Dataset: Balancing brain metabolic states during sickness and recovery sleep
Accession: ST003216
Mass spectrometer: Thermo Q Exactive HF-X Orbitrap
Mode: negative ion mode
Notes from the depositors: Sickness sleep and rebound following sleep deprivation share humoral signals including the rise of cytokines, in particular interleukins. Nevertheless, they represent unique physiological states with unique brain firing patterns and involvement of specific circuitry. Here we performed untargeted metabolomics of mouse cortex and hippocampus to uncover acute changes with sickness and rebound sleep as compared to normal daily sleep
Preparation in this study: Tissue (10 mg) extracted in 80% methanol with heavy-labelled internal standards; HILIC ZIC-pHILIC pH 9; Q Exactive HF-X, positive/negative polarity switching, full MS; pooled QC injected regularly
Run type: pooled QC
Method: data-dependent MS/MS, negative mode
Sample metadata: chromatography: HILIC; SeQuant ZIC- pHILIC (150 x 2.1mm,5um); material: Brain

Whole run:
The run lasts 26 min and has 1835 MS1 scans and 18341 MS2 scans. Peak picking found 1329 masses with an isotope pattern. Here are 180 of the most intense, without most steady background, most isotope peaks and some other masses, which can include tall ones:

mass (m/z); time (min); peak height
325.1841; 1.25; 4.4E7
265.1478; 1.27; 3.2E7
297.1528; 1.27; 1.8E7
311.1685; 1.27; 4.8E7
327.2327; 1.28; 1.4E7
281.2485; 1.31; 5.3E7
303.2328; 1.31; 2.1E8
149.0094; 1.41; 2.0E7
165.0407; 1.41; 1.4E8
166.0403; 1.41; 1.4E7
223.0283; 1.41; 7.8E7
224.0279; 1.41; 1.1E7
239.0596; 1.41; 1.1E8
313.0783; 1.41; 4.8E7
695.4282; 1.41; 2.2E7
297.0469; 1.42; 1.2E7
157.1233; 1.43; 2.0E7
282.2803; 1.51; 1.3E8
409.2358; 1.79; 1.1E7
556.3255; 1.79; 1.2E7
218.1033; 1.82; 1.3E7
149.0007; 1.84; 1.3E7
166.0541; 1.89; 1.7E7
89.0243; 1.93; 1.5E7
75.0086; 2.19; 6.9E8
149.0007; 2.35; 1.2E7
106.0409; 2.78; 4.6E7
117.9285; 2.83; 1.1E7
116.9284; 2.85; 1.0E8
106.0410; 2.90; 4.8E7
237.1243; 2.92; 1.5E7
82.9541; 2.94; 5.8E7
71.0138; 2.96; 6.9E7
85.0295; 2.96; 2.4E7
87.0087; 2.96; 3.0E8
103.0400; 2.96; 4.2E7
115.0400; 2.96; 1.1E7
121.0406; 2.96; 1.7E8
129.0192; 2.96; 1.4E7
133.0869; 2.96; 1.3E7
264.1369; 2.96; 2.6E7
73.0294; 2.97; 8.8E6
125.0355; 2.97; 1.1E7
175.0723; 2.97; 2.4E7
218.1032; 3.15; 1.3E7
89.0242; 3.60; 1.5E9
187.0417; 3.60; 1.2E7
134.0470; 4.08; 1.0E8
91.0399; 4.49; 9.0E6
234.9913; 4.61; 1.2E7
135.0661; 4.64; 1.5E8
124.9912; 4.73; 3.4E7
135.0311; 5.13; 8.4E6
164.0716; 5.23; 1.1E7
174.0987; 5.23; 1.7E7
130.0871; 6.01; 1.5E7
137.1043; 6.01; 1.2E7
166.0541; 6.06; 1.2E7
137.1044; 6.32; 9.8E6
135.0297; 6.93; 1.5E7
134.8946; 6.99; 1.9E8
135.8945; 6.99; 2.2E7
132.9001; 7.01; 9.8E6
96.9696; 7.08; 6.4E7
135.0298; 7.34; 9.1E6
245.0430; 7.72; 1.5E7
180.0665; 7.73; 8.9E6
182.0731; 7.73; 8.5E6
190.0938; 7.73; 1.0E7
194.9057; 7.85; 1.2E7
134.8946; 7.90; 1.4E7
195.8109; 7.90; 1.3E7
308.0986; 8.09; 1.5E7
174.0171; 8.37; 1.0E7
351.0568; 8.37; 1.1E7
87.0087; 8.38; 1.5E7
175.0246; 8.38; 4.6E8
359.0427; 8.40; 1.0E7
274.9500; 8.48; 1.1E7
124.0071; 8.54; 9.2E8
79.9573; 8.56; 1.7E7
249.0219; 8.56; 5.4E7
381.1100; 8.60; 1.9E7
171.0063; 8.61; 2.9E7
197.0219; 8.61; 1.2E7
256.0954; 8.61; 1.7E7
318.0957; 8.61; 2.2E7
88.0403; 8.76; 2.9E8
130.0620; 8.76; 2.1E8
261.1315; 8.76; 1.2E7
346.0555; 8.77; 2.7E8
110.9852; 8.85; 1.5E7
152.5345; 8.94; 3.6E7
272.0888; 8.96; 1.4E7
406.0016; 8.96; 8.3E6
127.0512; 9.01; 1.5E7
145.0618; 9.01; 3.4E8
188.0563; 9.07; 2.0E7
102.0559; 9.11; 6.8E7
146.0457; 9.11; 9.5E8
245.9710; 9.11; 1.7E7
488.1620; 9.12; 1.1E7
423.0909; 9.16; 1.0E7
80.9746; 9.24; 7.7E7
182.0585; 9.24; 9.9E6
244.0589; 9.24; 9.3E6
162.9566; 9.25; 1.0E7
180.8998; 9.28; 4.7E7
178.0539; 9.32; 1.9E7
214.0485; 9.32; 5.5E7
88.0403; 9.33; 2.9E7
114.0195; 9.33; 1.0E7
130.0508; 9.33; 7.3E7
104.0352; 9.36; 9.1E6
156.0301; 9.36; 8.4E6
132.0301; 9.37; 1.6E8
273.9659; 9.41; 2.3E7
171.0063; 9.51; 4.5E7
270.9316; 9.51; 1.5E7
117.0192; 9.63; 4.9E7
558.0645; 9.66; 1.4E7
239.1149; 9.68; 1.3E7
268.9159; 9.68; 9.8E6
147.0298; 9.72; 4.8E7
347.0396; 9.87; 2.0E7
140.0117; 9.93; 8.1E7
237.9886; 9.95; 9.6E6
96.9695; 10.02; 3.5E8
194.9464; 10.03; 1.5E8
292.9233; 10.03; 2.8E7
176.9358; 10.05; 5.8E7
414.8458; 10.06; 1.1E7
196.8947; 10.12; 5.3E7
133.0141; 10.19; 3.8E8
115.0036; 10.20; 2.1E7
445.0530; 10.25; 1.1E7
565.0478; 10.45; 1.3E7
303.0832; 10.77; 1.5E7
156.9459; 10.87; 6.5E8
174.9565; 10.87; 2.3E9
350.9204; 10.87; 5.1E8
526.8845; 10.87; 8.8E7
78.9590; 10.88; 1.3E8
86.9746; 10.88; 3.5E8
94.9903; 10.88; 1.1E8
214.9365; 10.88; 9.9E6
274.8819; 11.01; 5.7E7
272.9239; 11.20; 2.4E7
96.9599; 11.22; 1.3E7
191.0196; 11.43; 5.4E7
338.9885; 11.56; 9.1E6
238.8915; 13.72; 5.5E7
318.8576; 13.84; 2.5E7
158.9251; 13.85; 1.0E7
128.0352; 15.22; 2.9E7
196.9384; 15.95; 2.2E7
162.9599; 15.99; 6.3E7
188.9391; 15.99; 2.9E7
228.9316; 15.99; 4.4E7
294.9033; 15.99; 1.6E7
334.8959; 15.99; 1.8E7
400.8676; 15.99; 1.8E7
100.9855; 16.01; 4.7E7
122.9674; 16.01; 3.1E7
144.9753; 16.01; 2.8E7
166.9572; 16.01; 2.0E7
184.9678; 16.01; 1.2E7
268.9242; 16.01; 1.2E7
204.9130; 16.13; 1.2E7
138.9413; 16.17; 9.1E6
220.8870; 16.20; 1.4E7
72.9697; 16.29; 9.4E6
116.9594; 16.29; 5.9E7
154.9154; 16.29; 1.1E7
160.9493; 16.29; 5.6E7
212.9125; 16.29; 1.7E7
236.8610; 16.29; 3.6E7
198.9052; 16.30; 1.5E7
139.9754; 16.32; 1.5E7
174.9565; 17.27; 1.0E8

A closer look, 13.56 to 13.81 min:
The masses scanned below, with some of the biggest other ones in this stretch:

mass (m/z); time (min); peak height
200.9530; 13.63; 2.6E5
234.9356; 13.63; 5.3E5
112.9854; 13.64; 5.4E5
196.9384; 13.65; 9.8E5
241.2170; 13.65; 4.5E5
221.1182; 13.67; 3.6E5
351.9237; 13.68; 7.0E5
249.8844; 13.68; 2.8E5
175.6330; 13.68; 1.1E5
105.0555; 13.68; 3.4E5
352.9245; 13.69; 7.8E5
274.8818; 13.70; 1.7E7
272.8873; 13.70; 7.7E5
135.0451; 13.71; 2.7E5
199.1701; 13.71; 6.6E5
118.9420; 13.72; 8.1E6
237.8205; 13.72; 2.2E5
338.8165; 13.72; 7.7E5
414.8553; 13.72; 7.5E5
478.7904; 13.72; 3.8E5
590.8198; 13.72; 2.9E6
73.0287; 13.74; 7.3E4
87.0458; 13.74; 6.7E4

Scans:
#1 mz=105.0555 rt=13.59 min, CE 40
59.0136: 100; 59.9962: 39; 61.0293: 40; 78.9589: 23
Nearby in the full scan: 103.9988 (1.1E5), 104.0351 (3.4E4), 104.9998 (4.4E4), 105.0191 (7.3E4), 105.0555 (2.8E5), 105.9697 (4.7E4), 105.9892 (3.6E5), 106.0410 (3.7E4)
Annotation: Tentatively Diethylene glycol, OCCOCCO or a related isomer (C4H10O3, [M-H]-). Confidence 0.51.
Peaks: 59.0136 = C2H3O2- | 61.0293 = C2H5O2-
Possible structures for C4H10O3 [M-H]- (probability): Diethylene glycol, OCCOCCO 50% | other 50%

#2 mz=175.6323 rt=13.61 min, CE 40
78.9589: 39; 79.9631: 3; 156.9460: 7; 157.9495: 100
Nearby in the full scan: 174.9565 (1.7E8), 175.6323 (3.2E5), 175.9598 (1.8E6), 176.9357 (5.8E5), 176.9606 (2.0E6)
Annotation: Likely inorganic or metal-containing ion. Confidence 0.80. The spectrum may be mixed.

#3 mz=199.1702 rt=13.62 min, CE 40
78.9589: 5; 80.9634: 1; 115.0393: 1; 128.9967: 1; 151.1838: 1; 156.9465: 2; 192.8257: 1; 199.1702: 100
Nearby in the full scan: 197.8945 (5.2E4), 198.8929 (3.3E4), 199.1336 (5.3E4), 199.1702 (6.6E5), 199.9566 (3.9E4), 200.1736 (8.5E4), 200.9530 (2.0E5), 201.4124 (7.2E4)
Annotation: Composition C12H23O2-; not identified further.

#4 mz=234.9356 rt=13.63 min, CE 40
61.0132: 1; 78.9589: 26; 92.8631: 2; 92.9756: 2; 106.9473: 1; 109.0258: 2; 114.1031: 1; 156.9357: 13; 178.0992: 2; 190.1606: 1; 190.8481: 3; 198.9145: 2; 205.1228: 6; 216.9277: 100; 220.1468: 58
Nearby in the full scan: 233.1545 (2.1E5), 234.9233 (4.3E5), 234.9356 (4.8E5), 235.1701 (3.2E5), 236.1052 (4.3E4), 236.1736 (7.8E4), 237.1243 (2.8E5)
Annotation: Likely inorganic or metal-containing ion. Confidence 0.80. The spectrum may be mixed.

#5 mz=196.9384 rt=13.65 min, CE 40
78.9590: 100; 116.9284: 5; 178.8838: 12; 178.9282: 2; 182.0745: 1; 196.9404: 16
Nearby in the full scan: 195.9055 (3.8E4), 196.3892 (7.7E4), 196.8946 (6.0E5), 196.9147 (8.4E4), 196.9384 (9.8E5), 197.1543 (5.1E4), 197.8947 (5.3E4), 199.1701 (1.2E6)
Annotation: Likely Medronic acid, O=P(O)(O)CP(=O)(O)O (CH6O6P2, [M+Na-2H]-). This ion alone may not settle the call. Confidence 0.76.
Peaks: 78.9590 = O3P- metaphosphate | 196.9404 = CH4NaO6P2- precursor

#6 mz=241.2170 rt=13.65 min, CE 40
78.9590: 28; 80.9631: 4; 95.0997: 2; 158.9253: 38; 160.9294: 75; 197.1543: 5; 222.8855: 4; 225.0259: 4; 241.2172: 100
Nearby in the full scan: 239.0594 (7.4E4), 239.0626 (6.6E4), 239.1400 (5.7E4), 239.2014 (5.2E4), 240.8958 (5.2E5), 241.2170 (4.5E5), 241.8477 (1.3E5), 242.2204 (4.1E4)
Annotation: Best ion formula, uncertain: C15H29O2-. The spectrum may be mixed.

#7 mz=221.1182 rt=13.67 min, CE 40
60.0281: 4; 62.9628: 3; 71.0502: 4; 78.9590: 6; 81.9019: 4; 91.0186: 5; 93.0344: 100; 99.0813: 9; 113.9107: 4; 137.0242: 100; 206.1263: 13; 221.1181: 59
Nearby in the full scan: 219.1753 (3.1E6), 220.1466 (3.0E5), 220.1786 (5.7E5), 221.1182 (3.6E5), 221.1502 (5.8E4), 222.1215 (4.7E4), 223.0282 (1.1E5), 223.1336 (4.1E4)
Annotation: Tentatively Hexyl salicylate, CCCCCCOC(=O)c1ccccc1O or a related isomer (C13H18O3, [M-H]-). Confidence 0.51. Class: Benzene and substituted derivatives.
Peaks: 71.0502 = C4H7O- | 93.0344 = C6H5O- | 99.0813 = C6H11O- | 137.0242 = C7H5O3- | 221.1181 = C13H17O3- precursor
Possible structures for C13H18O3 [M-H]- (probability): Hexyl salicylate, CCCCCCOC(=O)c1ccccc1O 39% | other 61%

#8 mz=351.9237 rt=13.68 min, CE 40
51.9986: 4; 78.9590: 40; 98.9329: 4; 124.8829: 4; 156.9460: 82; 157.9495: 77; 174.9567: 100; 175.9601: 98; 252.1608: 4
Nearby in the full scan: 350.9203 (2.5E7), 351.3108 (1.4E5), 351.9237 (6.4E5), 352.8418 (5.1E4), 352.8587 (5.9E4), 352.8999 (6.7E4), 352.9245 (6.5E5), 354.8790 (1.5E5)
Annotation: Likely inorganic or metal-containing ion. Confidence 0.80.

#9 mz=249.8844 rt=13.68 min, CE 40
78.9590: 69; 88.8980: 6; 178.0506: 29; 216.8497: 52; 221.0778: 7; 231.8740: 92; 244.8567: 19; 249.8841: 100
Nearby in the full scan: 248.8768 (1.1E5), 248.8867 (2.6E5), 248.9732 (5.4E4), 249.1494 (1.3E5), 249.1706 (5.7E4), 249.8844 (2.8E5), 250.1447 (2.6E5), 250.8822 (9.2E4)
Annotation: Likely inorganic or metal-containing ion. Confidence 0.80.

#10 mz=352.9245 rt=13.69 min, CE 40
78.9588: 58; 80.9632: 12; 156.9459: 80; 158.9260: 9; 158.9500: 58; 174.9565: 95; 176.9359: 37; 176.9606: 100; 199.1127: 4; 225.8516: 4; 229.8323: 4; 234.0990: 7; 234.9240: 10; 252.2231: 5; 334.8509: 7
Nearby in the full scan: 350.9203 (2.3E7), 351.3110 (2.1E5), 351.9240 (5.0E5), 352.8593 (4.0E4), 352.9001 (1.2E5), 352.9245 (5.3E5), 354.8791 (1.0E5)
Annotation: Likely inorganic or metal-containing ion. Confidence 0.80.

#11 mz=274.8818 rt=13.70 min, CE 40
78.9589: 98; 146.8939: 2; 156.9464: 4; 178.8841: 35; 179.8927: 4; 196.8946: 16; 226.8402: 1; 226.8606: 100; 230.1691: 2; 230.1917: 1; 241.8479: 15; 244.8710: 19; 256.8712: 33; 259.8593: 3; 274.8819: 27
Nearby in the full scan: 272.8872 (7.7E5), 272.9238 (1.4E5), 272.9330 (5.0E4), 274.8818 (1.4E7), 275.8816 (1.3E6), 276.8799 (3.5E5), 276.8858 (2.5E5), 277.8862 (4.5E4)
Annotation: Likely inorganic or metal-containing ion. Confidence 0.80.

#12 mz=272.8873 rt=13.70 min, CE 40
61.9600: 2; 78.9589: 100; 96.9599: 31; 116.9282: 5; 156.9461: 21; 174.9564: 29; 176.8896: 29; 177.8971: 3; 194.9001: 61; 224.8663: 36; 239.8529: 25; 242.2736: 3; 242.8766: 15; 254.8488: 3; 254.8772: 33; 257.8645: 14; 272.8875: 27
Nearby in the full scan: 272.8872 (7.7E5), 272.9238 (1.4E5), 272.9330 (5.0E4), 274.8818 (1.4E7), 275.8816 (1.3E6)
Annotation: Likely inorganic or metal-containing ion. Confidence 0.80.

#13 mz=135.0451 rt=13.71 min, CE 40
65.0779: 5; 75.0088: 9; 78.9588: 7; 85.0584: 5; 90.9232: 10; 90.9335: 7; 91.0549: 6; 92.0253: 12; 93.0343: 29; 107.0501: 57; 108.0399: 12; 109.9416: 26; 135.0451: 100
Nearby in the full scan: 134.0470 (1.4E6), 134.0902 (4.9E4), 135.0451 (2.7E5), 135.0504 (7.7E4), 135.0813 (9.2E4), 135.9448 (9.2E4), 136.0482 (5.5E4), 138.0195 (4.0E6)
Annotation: C8H7O2-; most likely C8H8O2 as [M-H]-. No structure assigned. Confidence 0.99.
Peaks: 91.0549 = C7H7- | 93.0343 = C6H5O- | 107.0501 = C7H7O- | 135.0451 = C8H7O2- precursor
Possible structures for C8H8O2 [M-H]- (probability): Phenylacetic acid, O=C(O)Cc1ccccc1 14% | 2-Hydroxyacetophenone, O=C(CO)c1ccccc1 14% | 2'-Hydroxyacetophenone, CC(=O)c1ccccc1O 6% | 3-Hydroxyacetophenone, CC(=O)c1cccc(O)c1 4% | Methyl benzoate, COC(=O)c1ccccc1 3% | other 59%

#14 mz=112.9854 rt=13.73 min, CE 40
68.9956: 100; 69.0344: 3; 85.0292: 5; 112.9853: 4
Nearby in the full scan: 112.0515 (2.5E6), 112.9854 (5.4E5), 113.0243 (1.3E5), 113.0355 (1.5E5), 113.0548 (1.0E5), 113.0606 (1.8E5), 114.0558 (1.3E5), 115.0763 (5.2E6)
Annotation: Tentatively Trifluoroacetic acid, O=C(O)C(F)(F)F or a related isomer (C2HF3O2, [M-H]-). Confidence 0.52. Class: Carboxylic acids and derivatives. The spectrum may be mixed.
Peaks: 68.9956 = CF3- | 112.9853 = C2F3O2- precursor
Possible structures for C2HF3O2 [M-H]- (probability): Trifluoroacetic acid, O=C(O)C(F)(F)F 49% | other 51%

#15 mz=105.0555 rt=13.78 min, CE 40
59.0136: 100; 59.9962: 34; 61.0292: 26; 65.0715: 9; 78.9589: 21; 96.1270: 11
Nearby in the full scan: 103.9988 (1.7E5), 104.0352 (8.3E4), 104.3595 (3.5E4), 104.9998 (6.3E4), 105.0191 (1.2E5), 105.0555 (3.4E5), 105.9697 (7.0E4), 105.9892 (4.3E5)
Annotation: Tentatively Diethylene glycol, OCCOCCO or a related isomer (C4H10O3, [M-H]-). Confidence 0.51.
Peaks: 59.0136 = C2H3O2- | 61.0292 = C2H5O2-
Possible structures for C4H10O3 [M-H]- (probability): Diethylene glycol, OCCOCCO 49% | other 51%

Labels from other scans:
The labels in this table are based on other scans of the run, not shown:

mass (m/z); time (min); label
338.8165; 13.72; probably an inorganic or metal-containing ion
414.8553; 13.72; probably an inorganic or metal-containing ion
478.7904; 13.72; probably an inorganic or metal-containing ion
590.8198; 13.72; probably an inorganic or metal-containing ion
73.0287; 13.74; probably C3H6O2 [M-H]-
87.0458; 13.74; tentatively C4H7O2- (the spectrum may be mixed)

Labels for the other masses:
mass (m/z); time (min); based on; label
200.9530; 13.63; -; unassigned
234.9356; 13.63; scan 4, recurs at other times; probably an inorganic or metal-containing ion (perhaps background, or a peak's tail)
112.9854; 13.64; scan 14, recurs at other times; tentatively Trifluoroacetic acid or an isomer, C2HF3O2 [M-H]- (the spectrum may be mixed), usually a lab contaminant (perhaps background, or a peak's tail)
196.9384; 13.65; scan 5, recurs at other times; likely Medronic acid, CH6O6P2 [M+Na-2H]- (perhaps background, or a peak's tail)
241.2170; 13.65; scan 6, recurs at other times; tentatively C15H29O2- (the spectrum may be mixed) (perhaps background, or a peak's tail)
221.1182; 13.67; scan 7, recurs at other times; tentatively Hexyl salicylate or an isomer, C13H18O3 [M-H]- (perhaps background, or a peak's tail)
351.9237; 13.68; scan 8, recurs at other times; probably an inorganic or metal-containing ion (perhaps background, or a peak's tail)
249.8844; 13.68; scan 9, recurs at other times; probably an inorganic or metal-containing ion (perhaps background, or a peak's tail)
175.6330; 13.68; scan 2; probably an inorganic or metal-containing ion
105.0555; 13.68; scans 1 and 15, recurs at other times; tentatively Diethylene glycol or an isomer, C4H10O3 [M-H]-, usually a lab contaminant (perhaps background, or a peak's tail)
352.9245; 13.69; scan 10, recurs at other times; probably an inorganic or metal-containing ion (perhaps background, or a peak's tail)
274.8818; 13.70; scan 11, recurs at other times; probably an inorganic or metal-containing ion (perhaps background, or a peak's tail)
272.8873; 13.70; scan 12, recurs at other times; probably an inorganic or metal-containing ion (perhaps background, or a peak's tail)
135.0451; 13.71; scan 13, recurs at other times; probably C8H8O2 [M-H]- (perhaps background, or a peak's tail)
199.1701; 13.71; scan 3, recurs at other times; probably C12H23O2- (perhaps background, or a peak's tail)
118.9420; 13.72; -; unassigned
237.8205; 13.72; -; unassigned